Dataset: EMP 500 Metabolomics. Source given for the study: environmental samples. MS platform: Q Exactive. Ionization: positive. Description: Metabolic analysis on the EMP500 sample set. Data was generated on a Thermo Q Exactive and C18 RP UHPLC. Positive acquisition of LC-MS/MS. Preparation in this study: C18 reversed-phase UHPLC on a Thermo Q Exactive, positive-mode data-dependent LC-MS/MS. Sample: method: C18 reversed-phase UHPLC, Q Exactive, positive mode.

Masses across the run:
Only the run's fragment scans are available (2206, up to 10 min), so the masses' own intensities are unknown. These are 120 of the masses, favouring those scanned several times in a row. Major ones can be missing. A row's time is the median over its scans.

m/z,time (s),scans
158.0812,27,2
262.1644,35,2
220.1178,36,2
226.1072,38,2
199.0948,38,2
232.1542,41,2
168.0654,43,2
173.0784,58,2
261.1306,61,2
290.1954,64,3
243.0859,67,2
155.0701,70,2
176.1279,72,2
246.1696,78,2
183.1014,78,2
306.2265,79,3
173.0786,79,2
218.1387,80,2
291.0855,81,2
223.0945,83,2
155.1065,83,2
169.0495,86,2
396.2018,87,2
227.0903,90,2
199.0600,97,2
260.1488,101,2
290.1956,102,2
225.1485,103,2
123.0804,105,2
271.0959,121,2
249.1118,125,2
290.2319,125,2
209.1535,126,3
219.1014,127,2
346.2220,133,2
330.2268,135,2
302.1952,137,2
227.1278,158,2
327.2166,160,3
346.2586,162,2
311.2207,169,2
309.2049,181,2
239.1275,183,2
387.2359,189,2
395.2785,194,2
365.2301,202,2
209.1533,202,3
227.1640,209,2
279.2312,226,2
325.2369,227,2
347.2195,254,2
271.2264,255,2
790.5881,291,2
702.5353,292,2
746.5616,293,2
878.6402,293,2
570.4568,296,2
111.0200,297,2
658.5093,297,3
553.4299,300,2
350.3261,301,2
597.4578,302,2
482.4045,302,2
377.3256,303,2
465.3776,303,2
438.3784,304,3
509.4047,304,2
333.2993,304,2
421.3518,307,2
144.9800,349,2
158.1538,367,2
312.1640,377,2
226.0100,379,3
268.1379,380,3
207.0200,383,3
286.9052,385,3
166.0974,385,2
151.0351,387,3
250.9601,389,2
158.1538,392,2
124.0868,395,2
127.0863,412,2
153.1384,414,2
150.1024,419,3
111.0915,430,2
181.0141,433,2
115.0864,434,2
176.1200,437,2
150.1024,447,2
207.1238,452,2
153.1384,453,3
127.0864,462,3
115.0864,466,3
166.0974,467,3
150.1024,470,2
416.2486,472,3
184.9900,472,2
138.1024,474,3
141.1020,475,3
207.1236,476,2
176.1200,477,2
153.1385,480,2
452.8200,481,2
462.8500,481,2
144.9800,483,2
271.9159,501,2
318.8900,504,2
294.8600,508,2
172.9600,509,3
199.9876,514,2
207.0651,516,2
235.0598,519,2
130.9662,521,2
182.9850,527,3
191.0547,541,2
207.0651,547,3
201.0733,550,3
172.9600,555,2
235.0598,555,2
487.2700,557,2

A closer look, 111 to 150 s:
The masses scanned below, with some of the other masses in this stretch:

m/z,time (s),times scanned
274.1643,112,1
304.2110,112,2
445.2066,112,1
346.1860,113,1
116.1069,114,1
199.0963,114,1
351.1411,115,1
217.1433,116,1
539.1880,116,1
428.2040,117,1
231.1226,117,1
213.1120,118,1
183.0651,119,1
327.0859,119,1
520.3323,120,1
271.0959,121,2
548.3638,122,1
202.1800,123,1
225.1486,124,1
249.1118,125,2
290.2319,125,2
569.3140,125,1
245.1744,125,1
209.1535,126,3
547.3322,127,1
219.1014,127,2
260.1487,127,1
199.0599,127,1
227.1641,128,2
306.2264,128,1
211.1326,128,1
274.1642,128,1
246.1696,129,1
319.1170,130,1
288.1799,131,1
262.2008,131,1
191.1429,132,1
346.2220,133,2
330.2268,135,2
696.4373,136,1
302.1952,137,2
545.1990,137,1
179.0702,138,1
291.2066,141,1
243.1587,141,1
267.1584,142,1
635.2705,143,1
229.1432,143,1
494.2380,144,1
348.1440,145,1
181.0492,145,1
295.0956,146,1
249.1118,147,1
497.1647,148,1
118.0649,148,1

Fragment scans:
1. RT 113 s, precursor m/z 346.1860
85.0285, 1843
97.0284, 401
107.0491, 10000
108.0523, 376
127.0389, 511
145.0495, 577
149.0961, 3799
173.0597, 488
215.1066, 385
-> Likely Rhododendrin, CC(CCc1ccc(O)cc1)OC1OC(CO)C(O)C(O)C1O or a close isomer (C16H24O7, [M+NH4]+). (p = 0.70). Likely class: Fatty Acyls.
Annotated peaks: 173.0597 = C11H9O2+; 149.0961 = C10H13O+ (C6H15NO6 lost); 145.0495 = C6H9O4+; 127.0389 = C6H7O3+; 107.0491 = C7H7O+; 97.0284 = C5H5O2+; 85.0285 = C4H5O2+

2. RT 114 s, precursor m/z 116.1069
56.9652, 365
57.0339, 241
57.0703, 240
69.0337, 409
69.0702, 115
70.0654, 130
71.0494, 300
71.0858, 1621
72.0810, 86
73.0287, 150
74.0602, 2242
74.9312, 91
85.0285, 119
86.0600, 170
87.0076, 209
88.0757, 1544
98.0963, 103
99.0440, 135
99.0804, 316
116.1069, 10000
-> Composition C6H14NO+; not identified further. (p = 1.00). Likely class: Fatty Acyls.
Annotated peaks: 116.1069 = C6H14NO+ (precursor); 99.0804 = C6H11O+ (NH3 lost); 98.0963 = C6H12N+ (H2O lost); 88.0757 = C4H10NO+ (C2H4 lost); 86.0600 = C4H8NO+ (C2H6 lost); 74.0602 = C3H8NO+ (C3H6 lost); 71.0858 = C5H11+ (CH3NO lost); 71.0494 = C4H7O+ (C2H7N lost); 70.0654 = C4H8N+ (C2H6O lost); 69.0702 = C5H9+ (CH5NO lost); 57.0703 = C4H9+ (C2H5NO lost); 57.0339 = C3H5O+ (C3H9N lost)

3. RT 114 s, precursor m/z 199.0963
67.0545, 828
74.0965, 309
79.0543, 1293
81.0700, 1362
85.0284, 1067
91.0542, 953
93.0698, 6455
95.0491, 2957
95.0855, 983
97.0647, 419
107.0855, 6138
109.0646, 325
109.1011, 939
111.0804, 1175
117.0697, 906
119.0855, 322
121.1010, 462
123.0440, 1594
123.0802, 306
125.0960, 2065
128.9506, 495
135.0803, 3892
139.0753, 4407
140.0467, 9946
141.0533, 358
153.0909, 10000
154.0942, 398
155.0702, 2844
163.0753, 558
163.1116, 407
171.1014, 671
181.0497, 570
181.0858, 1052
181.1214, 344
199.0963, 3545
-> Composition C10H15O4+; not identified further. (p = 0.99).
Annotated peaks: 199.0963 = C10H15O4+ (precursor); 181.0858 = C10H13O3+ (H2O lost); 171.1014 = C9H15O3+ (CO lost); 163.0753 = C10H11O2+ (2 H2O lost); 155.0702 = C8H11O3+ (C2H4O lost); 153.0909 = C9H13O2+ (CH2O2 lost); 140.0467 = C7H8O3+•; 139.0753 = C8H11O2+ (C2H4O2 lost); 135.0803 = C9H11O+ (CH2O2 + H2O lost); 125.0960 = C8H13O+ (C2H2O3 lost); 123.0440 = C7H7O2+ (C3H8O2 lost); 121.1010 = C9H13+ (CH2O4 lost); 117.0697 = C9H9+; 111.0804 = C7H11O+ (C3H4O3 lost); 109.1011 = C8H13+ (C2H2O4 lost); 107.0855 = C8H11+ (C2H4O4 lost); 97.0647 = C6H9O+ (C4H6O3 lost); 95.0855 = C7H11+ (C3H4O4 lost); 95.0491 = C6H7O+ (C4H8O3 lost); 93.0698 = C7H9+ (C3H6O4 lost); 91.0542 = C7H7+ (C3H8O4 lost); 85.0284 = C4H5O2+ (C6H10O2 lost); 81.0700 = C6H9+ (C4H6O4 lost); 79.0543 = C6H7+ (C4H8O4 lost); 67.0545 = C5H7+ (C5H8O4 lost)

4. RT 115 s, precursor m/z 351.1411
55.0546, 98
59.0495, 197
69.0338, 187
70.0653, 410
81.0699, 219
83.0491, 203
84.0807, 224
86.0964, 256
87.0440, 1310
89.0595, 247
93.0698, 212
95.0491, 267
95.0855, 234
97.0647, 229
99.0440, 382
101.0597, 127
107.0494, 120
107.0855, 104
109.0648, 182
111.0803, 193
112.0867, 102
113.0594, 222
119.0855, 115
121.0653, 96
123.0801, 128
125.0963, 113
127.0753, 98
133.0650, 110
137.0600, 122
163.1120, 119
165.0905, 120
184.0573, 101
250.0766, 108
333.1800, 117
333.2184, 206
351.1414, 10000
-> Appears at about the same time as scan 1, and together they fit one molecule, C16H24O7, as [M+NH4]+ there and [M+Na]+ here. Going by this scan only: Formula candidates: C14H19N6O5+ 0.42. Low-mass fragments fit 163.1120 C11H15O+, 137.0600 C8H9O2+, 127.0753 C7H11O2+, 125.0963 C8H13O+, 123.0801 C8H11O+, 121.0653 C8H9O+, 119.0855 C9H11+, 113.0594 C6H9O2+, 112.0867 C5H10N3+, 111.0803 C7H11O+, 109.0648 C7H9O+, 107.0855 C8H11+, 107.0494 C7H7O+, 101.0597 C5H9O2+, 99.0440 C5H7O2+, 97.0647 C6H9O+, 95.0855 C7H11+, 95.0491 C6H7O+, 93.0698 C7H9+, 89.0595 C4H9O2+, 87.0440 C4H7O2+, 86.0964 C5H12N+, 84.0807 C5H10N+, 83.0491 C5H7O+, 81.0699 C6H9+, 70.0653 C4H8N+, 69.0338 C4H5O+, 59.0495 C3H7O+, 55.0546 C4H7+.

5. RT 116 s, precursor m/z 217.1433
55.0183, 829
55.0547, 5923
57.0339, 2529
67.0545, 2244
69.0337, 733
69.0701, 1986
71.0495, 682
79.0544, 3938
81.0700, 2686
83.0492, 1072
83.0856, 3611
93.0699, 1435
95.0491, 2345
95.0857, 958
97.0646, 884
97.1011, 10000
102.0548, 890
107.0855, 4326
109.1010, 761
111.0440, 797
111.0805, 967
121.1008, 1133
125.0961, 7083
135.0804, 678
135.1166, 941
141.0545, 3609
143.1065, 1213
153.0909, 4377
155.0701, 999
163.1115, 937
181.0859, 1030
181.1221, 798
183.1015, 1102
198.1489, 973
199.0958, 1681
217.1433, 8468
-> Composition C11H21O4+; not identified further. May be an in-source fragment. (p = 1.00).
Annotated peaks: 217.1433 = C11H21O4+ (precursor); 183.1015 = C10H15O3+; 181.1221 = C11H17O2+ (2 H2O lost); 163.1115 = C11H15O+ (3 H2O lost); 155.0701 = C8H11O3+; 153.0909 = C9H13O2+; 143.1065 = C8H15O2+ (C3H6O2 lost); 135.1166 = C10H15+; 135.0804 = C9H11O+; 125.0961 = C8H13O+ (C3H8O3 lost); 121.1008 = C9H13+; 111.0805 = C7H11O+ (C4H10O3 lost); 111.0440 = C6H7O2+; 109.1010 = C8H13+ (C3H8O4 lost); 107.0855 = C8H11+; 97.1011 = C7H13+ (C4H8O4 lost); 97.0646 = C6H9O+ (C5H12O3 lost); 95.0857 = C7H11+ (C4H10O4 lost); 95.0491 = C6H7O+; 93.0699 = C7H9+; 83.0856 = C6H11+ (C5H10O4 lost); 83.0492 = C5H7O+ (C6H14O3 lost); 81.0700 = C6H9+ (C5H12O4 lost); 79.0544 = C6H7+; 71.0495 = C4H7O+ (C7H14O3 lost); 69.0701 = C5H9+ (C6H12O4 lost); 69.0337 = C4H5O+ (C7H16O3 lost); 67.0545 = C5H7+ (C6H14O4 lost); 57.0339 = C3H5O+ (C8H16O3 lost); 55.0547 = C4H7+ (C7H14O4 lost); 55.0183 = C3H3O+ (C8H18O3 lost)

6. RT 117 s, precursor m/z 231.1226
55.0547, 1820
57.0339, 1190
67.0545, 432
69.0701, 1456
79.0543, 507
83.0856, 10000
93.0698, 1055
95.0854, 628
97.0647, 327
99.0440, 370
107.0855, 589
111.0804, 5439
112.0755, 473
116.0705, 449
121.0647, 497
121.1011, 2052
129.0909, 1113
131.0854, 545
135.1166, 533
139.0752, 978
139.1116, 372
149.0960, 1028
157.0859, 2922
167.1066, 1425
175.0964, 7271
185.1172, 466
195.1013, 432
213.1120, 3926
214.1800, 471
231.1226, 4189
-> Likely formula C11H18O5 ([M+H]+, ion C11H19O5+). (p = 0.89).
Annotated peaks: 231.1226 = C11H19O5+ (precursor); 213.1120 = C11H17O4+ (H2O lost); 195.1013 = C11H15O3+ (2 H2O lost); 185.1172 = C10H17O3+ (CH2O2 lost); 175.0964 = C8H15O4+ (C3H4O lost); 167.1066 = C10H15O2+ (CH2O2 + H2O lost); 157.0859 = C8H13O3+ (C3H6O2 lost); 149.0960 = C10H13O+; 139.0752 = C8H11O2+ (C3H8O3 lost); 135.1166 = C10H15+ (CH4O5 lost); 131.0854 = C10H11+; 129.0909 = C7H13O2+ (C4H6O3 lost); 121.1011 = C9H13+ (C2H6O5 lost); 121.0647 = C8H9O+; 111.0804 = C7H11O+ (C4H8O4 lost); 107.0855 = C8H11+ (C3H8O5 lost); 95.0854 = C7H11+ (C4H8O5 lost); 93.0698 = C7H9+ (C4H10O5 lost); 83.0856 = C6H11+ (C5H8O5 lost); 79.0543 = C6H7+ (C5H12O5 lost); 69.0701 = C5H9+ (C6H10O5 lost); 67.0545 = C5H7+ (C6H12O5 lost); 57.0339 = C3H5O+ (C8H14O4 lost); 55.0547 = C4H7+ (C7H12O5 lost)
Candidates for C11H18O5 [M+H]+, with the chance of each: 8-(oxiran-2-ylmethoxy)-8-oxooctanoic acid, O=C(O)CCCCCCC(=O)OCC1CO1 28%; none of these 72%

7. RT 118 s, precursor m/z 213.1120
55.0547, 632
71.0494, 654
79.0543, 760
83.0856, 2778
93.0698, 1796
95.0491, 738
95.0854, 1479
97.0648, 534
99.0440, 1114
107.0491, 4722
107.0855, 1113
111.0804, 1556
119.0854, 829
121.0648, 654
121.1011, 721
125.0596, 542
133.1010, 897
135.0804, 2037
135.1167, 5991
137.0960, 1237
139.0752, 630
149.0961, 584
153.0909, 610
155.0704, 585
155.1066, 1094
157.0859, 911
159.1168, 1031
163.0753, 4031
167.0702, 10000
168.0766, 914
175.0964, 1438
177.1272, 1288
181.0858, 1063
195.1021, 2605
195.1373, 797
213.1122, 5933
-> Composition C11H17O4+; not identified further. (p = 0.99).
Annotated peaks: 213.1122 = C11H17O4+ (precursor); 195.1021 = C11H15O3+ (H2O lost); 181.0858 = C10H13O3+ (CH4O lost); 175.0964 = C8H15O4+ (C3H2 lost); 167.0702 = C9H11O3+ (C2H6O lost); 163.0753 = C10H11O2+; 157.0859 = C8H13O3+ (C3H4O lost); 155.1066 = C9H15O2+ (C2H2O2 lost); 155.0704 = C8H11O3+ (C3H6O lost); 153.0909 = C9H13O2+ (C2H4O2 lost); 149.0961 = C10H13O+ (CH2O2 + H2O lost); 139.0752 = C8H11O2+ (C3H6O2 lost); 137.0960 = C9H13O+ (C2H4O3 lost); 135.1167 = C10H15+ (CH2O4 lost); 135.0804 = C9H11O+ (C2H6O3 lost); 133.1010 = C10H13+ (CH4O4 lost); 125.0596 = C7H9O2+ (C4H8O2 lost); 121.1011 = C9H13+ (C2H4O4 lost); 121.0648 = C8H9O+ (C3H8O3 lost); 119.0854 = C9H11+ (C2H6O4 lost); 111.0804 = C7H11O+ (C4H6O3 lost); 107.0855 = C8H11+ (C3H6O4 lost); 107.0491 = C7H7O+ (C4H10O3 lost); 99.0440 = C5H7O2+ (C6H10O2 lost); 97.0648 = C6H9O+ (C5H8O3 lost); 95.0854 = C7H11+ (C4H6O4 lost); 95.0491 = C6H7O+ (C5H10O3 lost); 93.0698 = C7H9+ (C4H8O4 lost); 83.0856 = C6H11+ (C5H6O4 lost); 79.0543 = C6H7+ (C5H10O4 lost); 71.0494 = C4H7O+ (C7H10O3 lost); 55.0547 = C4H7+ (C7H10O4 lost)

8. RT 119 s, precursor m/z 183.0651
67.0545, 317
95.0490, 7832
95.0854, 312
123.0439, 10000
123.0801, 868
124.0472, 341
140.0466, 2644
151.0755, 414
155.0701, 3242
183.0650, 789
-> [M+H]+ of Syringaldehyde (C9H10O4); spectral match. COc1cc(C=O)cc(OC)c1O. Compound class: Phenols.
Annotated peaks: 183.0650 = C9H11O4+ (precursor); 155.0701 = C8H11O3+ (CO lost); 140.0466 = C7H8O3+•; 123.0439 = C7H7O2+ (C2H4O2 lost); 95.0490 = C6H7O+ (C3H4O3 lost); 67.0545 = C5H7+ (C4H4O4 lost)

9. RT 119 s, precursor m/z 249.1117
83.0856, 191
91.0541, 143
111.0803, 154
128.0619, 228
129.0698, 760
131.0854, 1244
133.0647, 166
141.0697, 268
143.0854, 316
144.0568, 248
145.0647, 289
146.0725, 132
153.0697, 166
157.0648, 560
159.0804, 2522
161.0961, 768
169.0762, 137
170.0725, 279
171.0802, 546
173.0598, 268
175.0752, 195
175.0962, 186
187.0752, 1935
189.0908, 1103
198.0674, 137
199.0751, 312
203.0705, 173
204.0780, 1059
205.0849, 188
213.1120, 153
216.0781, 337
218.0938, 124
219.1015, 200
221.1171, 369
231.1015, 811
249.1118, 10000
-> Composition C14H17O4+; not identified further. (p = 1.00).
Annotated peaks: 249.1118 = C14H17O4+ (precursor); 231.1015 = C14H15O3+ (H2O lost); 221.1171 = C13H17O3+ (CO lost); 219.1015 = C13H15O3+ (CH2O lost); 216.0781 = C13H12O3+•; 205.0849 = C12H13O3+ (C2H4O lost); 204.0780 = C12H12O3+•; 203.0705 = C12H11O3+ (C2H6O lost); 199.0751 = C13H11O2+; 189.0908 = C12H13O2+ (C2H4O2 lost); 187.0752 = C12H11O2+ (C2H6O2 lost); 175.0752 = C11H11O2+ (C3H6O2 lost); 173.0598 = C11H9O2+ (C3H8O2 lost); 171.0802 = C12H11O+ (C2H6O3 lost); 170.0725 = C12H10O+•; 161.0961 = C11H13O+ (C3H4O3 lost); 159.0804 = C11H11O+ (C3H6O3 lost); 157.0648 = C11H9O+ (C3H8O3 lost); 153.0697 = C12H9+; 145.0647 = C10H9O+ (C4H8O3 lost); 143.0854 = C11H11+ (C3H6O4 lost); 141.0697 = C11H9+ (C3H8O4 lost); 133.0647 = C9H9O+ (C5H8O3 lost); 131.0854 = C10H11+ (C4H6O4 lost); 129.0698 = C10H9+ (C4H8O4 lost); 111.0803 = C7H11O+ (C7H6O3 lost); 91.0541 = C7H7+ (C7H10O4 lost); 83.0856 = C6H11+ (C8H6O4 lost)

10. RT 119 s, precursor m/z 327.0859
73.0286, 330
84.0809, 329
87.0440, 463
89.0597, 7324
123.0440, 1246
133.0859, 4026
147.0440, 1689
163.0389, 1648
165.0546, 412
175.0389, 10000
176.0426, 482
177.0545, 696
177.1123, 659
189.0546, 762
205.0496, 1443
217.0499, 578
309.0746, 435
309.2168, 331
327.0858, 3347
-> Composition C18H15O6+; not identified further. (p = 0.99).
Annotated peaks: 327.0858 = C18H15O6+ (precursor); 309.0746 = C18H13O5+ (H2O lost); 217.0499 = C12H9O4+ (C6H6O2 lost); 205.0496 = C11H9O4+ (C7H6O2 lost); 189.0546 = C11H9O3+ (C7H6O3 lost); 177.0545 = C10H9O3+ (C8H6O3 lost); 175.0389 = C10H7O3+ (C8H8O3 lost); 165.0546 = C9H9O3+ (C9H6O3 lost); 163.0389 = C9H7O3+ (C9H8O3 lost); 147.0440 = C9H7O2+ (C9H8O4 lost); 123.0440 = C7H7O2+; 87.0440 = C4H7O2+

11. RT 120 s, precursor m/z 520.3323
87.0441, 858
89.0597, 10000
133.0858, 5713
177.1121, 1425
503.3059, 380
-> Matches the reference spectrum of undecaethylene glycol. Formula C22H46O12, ion [M+NH4]+, structure O(CCOCCOCCO)CCOCCOCCOCCOCCOCCOCCOCCO. (Organooxygen compounds).
Annotated peaks: 503.3059 = C22H47O12+ (NH3 lost); 177.1121 = C8H17O4+ (piece *CCOCCOCCOCCO); 133.0858 = C6H13O3+ (piece *CCOCCOCCO); 89.0597 = C4H9O2+ (piece *CCOCCO); 87.0441 = C4H7O2+

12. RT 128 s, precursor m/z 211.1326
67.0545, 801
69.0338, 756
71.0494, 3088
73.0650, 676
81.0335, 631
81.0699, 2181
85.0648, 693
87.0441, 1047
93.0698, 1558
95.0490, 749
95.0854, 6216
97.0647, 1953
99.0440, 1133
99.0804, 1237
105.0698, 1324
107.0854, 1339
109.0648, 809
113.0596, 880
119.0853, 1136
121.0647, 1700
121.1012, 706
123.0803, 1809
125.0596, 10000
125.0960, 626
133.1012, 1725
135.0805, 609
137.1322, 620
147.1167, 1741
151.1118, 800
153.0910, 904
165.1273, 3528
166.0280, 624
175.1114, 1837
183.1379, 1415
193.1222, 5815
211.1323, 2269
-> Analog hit: 2-(6-hydroxy-6-methyloctyl)-2H-furan-5-one | CCC(C)(O)CCCCCC1C=CC(=O)O1 | [M+H-H2O]+ | delta +1.9793 | +O -CH2. Ion formula C12H19O3+. The formula is firmer than the structure.
Annotated peaks: 211.1323 = C12H19O3+ (precursor); 193.1222 = C12H17O2+ (H2O lost); 175.1114 = C12H15O+ (2 H2O lost); 165.1273 = C11H17O+ (CH2O2 lost); 153.0910 = C9H13O2+ (C3H6O lost); 151.1118 = C10H15O+ (C2H4O2 lost); 147.1167 = C11H15+ (CH2O2 + H2O lost); 135.0805 = C9H11O+ (C3H8O2 lost); 133.1012 = C10H13+ (C2H6O3 lost); 125.0960 = C8H13O+ (C4H6O2 lost); 125.0596 = C7H9O2+ (C5H10O lost); 123.0803 = C8H11O+ (C4H8O2 lost); 121.1012 = C9H13+ (C3H6O3 lost); 121.0647 = C8H9O+ (C4H10O2 lost); 119.0853 = C9H11+ (C3H8O3 lost); 113.0596 = C6H9O2+ (C6H10O lost); 109.0648 = C7H9O+ (C5H10O2 lost); 107.0854 = C8H11+ (C4H8O3 lost); 105.0698 = C8H9+ (C4H10O3 lost); 99.0804 = C6H11O+ (C6H8O2 lost); 99.0440 = C5H7O2+ (C7H12O lost); 97.0647 = C6H9O+ (C6H10O2 lost); 95.0854 = C7H11+ (C5H8O3 lost); 95.0490 = C6H7O+ (C6H12O2 lost); 93.0698 = C7H9+ (C5H10O3 lost); 85.0648 = C5H9O+ (C7H10O2 lost); 81.0699 = C6H9+ (C6H10O3 lost); 81.0335 = C5H5O+ (C7H14O2 lost); 73.0650 = C4H9O+ (C8H10O2 lost); 71.0494 = C4H7O+ (C8H12O2 lost); 69.0338 = C4H5O+ (C8H14O2 lost); 67.0545 = C5H7+ (C7H12O3 lost)

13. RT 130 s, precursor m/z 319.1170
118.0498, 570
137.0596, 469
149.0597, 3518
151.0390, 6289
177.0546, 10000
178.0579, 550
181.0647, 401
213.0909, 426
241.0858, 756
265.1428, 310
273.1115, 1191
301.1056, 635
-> Likely formula C17H18O6 ([M+H]+, ion C17H19O6+). (p = 0.99).
Annotated peaks: 273.1115 = C16H17O4+ (CH2O2 lost); 241.0858 = C15H13O3+ (C2H6O3 lost); 213.0909 = C14H13O2+ (C3H6O4 lost); 181.0647 = C13H9O+ (C4H10O5 lost); 177.0546 = C10H9O3+ (C7H10O3 lost); 151.0390 = C8H7O3+ (C9H12O3 lost); 149.0597 = C9H9O2+ (C8H10O4 lost); 137.0596 = C8H9O2+ (C9H10O4 lost)
Candidates for C17H18O6 [M+H]+, with the chance of each: COc1cc(C(=O)C(CO)c2ccc(O)c(OC)c2)ccc1O 41%; Erone, COc1cc(C(=O)C(CO)Oc2ccccc2OC)ccc1O 18%; COc1ccc(C(=O)C(O)Cc2ccc(O)c(OC)c2)c(O)c1 7%; COc1ccc(O)c(C(=O)C(CO)c2ccc(OC)c(O)c2)c1 4%; none of these 30%

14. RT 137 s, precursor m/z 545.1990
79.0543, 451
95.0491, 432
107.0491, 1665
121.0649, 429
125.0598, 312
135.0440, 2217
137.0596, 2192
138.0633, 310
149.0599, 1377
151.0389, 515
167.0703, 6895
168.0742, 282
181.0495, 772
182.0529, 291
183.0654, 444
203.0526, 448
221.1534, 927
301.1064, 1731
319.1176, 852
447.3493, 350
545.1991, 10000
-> Low-mass fragments fit 121.0649 C8H9O+, 107.0491 C7H7O+, 95.0491 C6H7O+, 79.0543 C6H7+.

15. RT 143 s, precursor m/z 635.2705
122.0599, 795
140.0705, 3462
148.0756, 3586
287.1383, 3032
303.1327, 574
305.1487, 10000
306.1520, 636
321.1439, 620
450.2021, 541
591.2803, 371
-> Likely formula C33H38N4O9 ([M+H]+, ion C33H39N4O9+). A better scan would help confirm this. (p = 0.71).
Annotated peaks: 450.2021 = C25H28N3O5+ (C8H11NO4 lost); 321.1439 = C16H21N2O5+; 305.1487 = C16H21N2O4+; 303.1327 = C16H19N2O4+; 287.1383 = C16H19N2O3+; 148.0756 = C9H10NO+; 140.0705 = C7H10NO2+; 122.0599 = C7H8NO+

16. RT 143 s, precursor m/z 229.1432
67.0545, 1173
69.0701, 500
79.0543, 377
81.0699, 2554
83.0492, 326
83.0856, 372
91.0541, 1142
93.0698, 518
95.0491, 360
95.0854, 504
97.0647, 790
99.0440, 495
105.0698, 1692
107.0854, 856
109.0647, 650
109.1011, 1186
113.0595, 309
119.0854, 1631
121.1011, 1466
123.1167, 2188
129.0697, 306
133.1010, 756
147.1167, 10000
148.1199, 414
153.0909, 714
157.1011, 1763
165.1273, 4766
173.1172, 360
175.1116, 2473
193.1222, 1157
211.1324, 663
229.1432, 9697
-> Lipid FA 12:2;O2 (C12H20O4, [M+H]+), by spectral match. Only the carbons, unsaturation and extra oxygens of the chain are known. Class: fatty acid.
Annotated peaks: 229.1432 = C12H21O4+ (precursor); 193.1222 = C12H17O2+ (2 H2O lost); 175.1116 = C12H15O+ (3 H2O lost); 165.1273 = C11H17O+ (CH2O2 + H2O lost); 157.1011 = C12H13+; 147.1167 = C11H15+; 133.1010 = C10H13+; 129.0697 = C10H9+; 123.1167 = C9H15+ (C3H6O4 lost); 121.1011 = C9H13+ (C3H8O4 lost); 119.0854 = C9H11+; 113.0595 = C6H9O2+ (C6H12O2 lost); 109.1011 = C8H13+ (C4H8O4 lost); 109.0647 = C7H9O+ (C5H12O3 lost); 107.0854 = C8H11+ (C4H10O4 lost); 105.0698 = C8H9+; 97.0647 = C6H9O+ (C6H12O3 lost); 95.0854 = C7H11+ (C5H10O4 lost); 95.0491 = C6H7O+ (C6H14O3 lost); 93.0698 = C7H9+ (C5H12O4 lost); 91.0541 = C7H7+; 83.0856 = C6H11+ (C6H10O4 lost); 83.0492 = C5H7O+ (C7H14O3 lost); 81.0699 = C6H9+ (C6H12O4 lost); 79.0543 = C6H7+ (C6H14O4 lost); 69.0701 = C5H9+ (C7H12O4 lost); 67.0545 = C5H7+ (C7H14O4 lost)

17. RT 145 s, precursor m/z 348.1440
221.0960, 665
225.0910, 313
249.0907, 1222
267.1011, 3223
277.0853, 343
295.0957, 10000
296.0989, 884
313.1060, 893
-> Composition C18H22NO6+; not identified further. (p = 0.99).
Annotated peaks: 313.1060 = C18H17O5+ (H2O + NH3 lost); 295.0957 = C18H15O4+ (2 H2O + NH3 lost); 267.1011 = C17H15O3+; 249.0907 = C17H13O2+; 221.0960 = C16H13O+

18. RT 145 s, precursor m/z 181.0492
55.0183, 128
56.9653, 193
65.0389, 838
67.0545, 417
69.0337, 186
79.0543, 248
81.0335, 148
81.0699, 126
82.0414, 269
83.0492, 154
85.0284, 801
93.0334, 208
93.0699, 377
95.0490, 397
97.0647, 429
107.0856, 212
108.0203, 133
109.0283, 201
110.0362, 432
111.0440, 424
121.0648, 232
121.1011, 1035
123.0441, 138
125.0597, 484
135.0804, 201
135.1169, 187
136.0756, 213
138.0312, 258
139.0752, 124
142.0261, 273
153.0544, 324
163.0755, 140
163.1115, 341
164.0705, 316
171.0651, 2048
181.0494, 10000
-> [M+H-H2O]+ of C9H10O5; best candidate, uncertain: Syringic acid, COc1cc(C(=O)O)cc(OC)c1O. (p = 0.56).
Annotated peaks: 181.0494 = C9H9O4+ (precursor); 153.0544 = C8H9O3+ (CO lost); 142.0261 = C6H6O4+•; 138.0312 = C7H6O3+•; 125.0597 = C7H9O2+ (C2O2 lost); 123.0441 = C7H7O2+ (C2H2O2 lost); 111.0440 = C6H7O2+ (C3H2O2 lost); 110.0362 = C6H6O2+•; 109.0283 = C6H5O2+ (C3H4O2 lost); 97.0647 = C6H9O+ (C3O3 lost); 95.0490 = C6H7O+ (C3H2O3 lost); 93.0699 = C7H9+ (C2O4 lost); 93.0334 = C6H5O+ (C3H4O3 lost); 85.0284 = C4H5O2+ (C5H4O2 lost); 83.0492 = C5H7O+ (C4H2O3 lost); 81.0699 = C6H9+ (C3O4 lost); 81.0335 = C5H5O+ (C4H4O3 lost); 79.0543 = C6H7+ (C3H2O4 lost); 69.0337 = C4H5O+ (C5H4O3 lost); 67.0545 = C5H7+ (C4H2O4 lost); 65.0389 = C5H5+ (C4H4O4 lost); 55.0183 = C3H3O+ (C6H6O3 lost)
Candidates for C9H10O5 [M+H-H2O]+, with the chance of each: Syringic acid, COc1cc(C(=O)O)cc(OC)c1O 56%; 3-Hydroxy-4,5-dimethoxybenzoic acid, COc1cc(C(=O)O)cc(O)c1OC 5%; none of these 39%

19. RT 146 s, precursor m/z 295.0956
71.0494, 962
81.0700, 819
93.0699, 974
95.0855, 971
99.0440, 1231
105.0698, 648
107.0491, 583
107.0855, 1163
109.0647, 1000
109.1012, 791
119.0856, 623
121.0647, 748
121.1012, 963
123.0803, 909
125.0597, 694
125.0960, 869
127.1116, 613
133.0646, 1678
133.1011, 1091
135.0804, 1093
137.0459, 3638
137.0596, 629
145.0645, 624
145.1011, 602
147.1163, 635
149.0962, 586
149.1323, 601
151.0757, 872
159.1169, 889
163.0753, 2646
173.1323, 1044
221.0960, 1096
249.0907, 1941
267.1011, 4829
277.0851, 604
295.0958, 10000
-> Ion formula probably C18H15O4+. (p = 0.80).
Annotated peaks: 295.0958 = C18H15O4+ (precursor); 277.0851 = C18H13O3+ (H2O lost); 267.1011 = C17H15O3+ (CO lost); 249.0907 = C17H13O2+ (CH2O2 lost); 221.0960 = C16H13O+ (C2H2O3 lost); 163.0753 = C10H11O2+ (C8H4O2 lost); 145.0645 = C10H9O+ (C8H6O3 lost); 137.0596 = C8H9O2+ (C10H6O2 lost); 133.0646 = C9H9O+ (C9H6O3 lost); 125.0597 = C7H9O2+ (C11H6O2 lost); 121.0647 = C8H9O+ (C10H6O3 lost); 109.0647 = C7H9O+ (C11H6O3 lost); 107.0491 = C7H7O+ (C11H8O3 lost); 105.0698 = C8H9+ (C10H6O4 lost); 99.0440 = C5H7O2+ (C13H8O2 lost); 93.0699 = C7H9+; 81.0700 = C6H9+; 71.0494 = C4H7O+

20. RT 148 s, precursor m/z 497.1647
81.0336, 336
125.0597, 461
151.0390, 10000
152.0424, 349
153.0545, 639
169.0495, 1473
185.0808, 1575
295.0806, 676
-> Composition C23H29O12+; not identified further. (p = 1.00). Likely class: Tannins.
Annotated peaks: 295.0806 = C14H15O7+; 185.0808 = C9H13O4+; 169.0495 = C8H9O4+; 153.0545 = C8H9O3+; 151.0390 = C8H7O3+; 125.0597 = C7H9O2+

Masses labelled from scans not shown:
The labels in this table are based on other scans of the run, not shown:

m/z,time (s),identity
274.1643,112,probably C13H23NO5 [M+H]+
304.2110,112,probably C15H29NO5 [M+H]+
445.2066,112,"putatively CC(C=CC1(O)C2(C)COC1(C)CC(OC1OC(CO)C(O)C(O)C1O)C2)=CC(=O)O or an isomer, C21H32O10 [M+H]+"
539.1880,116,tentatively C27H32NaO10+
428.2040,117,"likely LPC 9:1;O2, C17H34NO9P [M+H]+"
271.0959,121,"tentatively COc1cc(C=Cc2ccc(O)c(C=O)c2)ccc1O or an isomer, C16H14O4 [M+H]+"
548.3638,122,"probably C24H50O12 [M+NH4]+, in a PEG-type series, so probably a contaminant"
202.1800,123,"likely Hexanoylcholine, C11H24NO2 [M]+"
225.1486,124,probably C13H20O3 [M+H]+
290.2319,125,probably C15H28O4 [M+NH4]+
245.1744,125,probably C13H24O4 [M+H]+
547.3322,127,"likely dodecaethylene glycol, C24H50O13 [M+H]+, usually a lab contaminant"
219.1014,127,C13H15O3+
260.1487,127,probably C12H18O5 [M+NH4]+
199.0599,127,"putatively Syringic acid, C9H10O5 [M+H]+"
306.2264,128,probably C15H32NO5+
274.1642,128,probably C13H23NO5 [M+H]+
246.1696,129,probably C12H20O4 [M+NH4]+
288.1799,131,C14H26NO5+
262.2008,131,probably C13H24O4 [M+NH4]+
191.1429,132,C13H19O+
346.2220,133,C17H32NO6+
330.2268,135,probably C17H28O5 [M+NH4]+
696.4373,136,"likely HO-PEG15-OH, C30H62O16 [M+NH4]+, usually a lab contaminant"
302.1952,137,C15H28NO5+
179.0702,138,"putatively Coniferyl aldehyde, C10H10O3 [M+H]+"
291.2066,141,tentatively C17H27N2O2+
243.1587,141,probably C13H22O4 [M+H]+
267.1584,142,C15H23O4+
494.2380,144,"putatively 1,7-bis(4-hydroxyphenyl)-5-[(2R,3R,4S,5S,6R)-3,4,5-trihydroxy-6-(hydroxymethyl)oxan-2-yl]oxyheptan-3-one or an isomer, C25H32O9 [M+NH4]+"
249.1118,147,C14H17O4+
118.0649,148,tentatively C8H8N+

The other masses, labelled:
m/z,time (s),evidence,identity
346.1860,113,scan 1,"likely Rhododendrin or an isomer, C16H24O7 [M+NH4]+"
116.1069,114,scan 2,C6H14NO+
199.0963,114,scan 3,C10H15O4+
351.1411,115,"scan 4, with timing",probably [M+Na]+ of the molecule that gives 346.1860 (likely Rhododendrin or an isomer)
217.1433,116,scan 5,C11H21O4+
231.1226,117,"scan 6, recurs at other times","probably C11H18O5 [M+H]+ (perhaps background, or a peak's tail)"
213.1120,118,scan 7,C11H17O4+
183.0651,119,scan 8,"putatively Syringaldehyde, C9H10O4 [M+H]+"
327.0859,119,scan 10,C18H15O6+
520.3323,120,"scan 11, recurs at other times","putatively undecaethylene glycol, C22H46O12 [M+NH4]+, usually a lab contaminant (perhaps background, or a peak's tail)"
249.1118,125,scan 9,C14H17O4+
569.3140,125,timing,"probably [M+Na]+ of the molecule that gives 547.3322 (likely dodecaethylene glycol), usually a lab contaminant"
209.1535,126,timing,probably [M+H-2H2O]+ of the molecule that gives 245.1744 (C13H24O4)
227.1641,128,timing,probably [M+H-H2O]+ of the molecule that gives 245.1744 (C13H24O4)
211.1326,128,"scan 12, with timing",probably [M+H-H2O]+ of the molecule that gives 246.1696 (C12H20O4)
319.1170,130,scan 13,probably C17H18O6 [M+H]+
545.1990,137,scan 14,not assigned
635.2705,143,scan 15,probably C33H38N4O9 [M+H]+
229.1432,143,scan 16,"putatively FA 12:2;O2, C12H20O4 [M+H]+"
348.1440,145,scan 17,C18H22NO6+
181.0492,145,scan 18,"tentatively Syringic acid, C9H10O5 [M+H-H2O]+"
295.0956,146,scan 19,tentatively C18H15O4+
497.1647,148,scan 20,C23H29O12+

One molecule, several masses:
- At 113 s, 2 masses probably come from one molecule, likely Rhododendrin or an isomer (C16H24O7): 346.1860 [M+NH4]+ and 351.1411 [M+Na]+.
- At 125 s, 3 masses probably come from one molecule, C13H24O4: 245.1744 [M+H]+, 227.1641 [M+H-H2O]+ and 209.1535 [M+H-2H2O]+.
- At 127 s, 2 masses probably come from one molecule, likely dodecaethylene glycol (C24H50O13), usually a lab contaminant: 547.3322 [M+H]+ and 569.3140 [M+Na]+.
- At 129 s, 2 masses probably come from one molecule, C12H20O4: 246.1696 [M+NH4]+ and 211.1326 [M+H-H2O]+.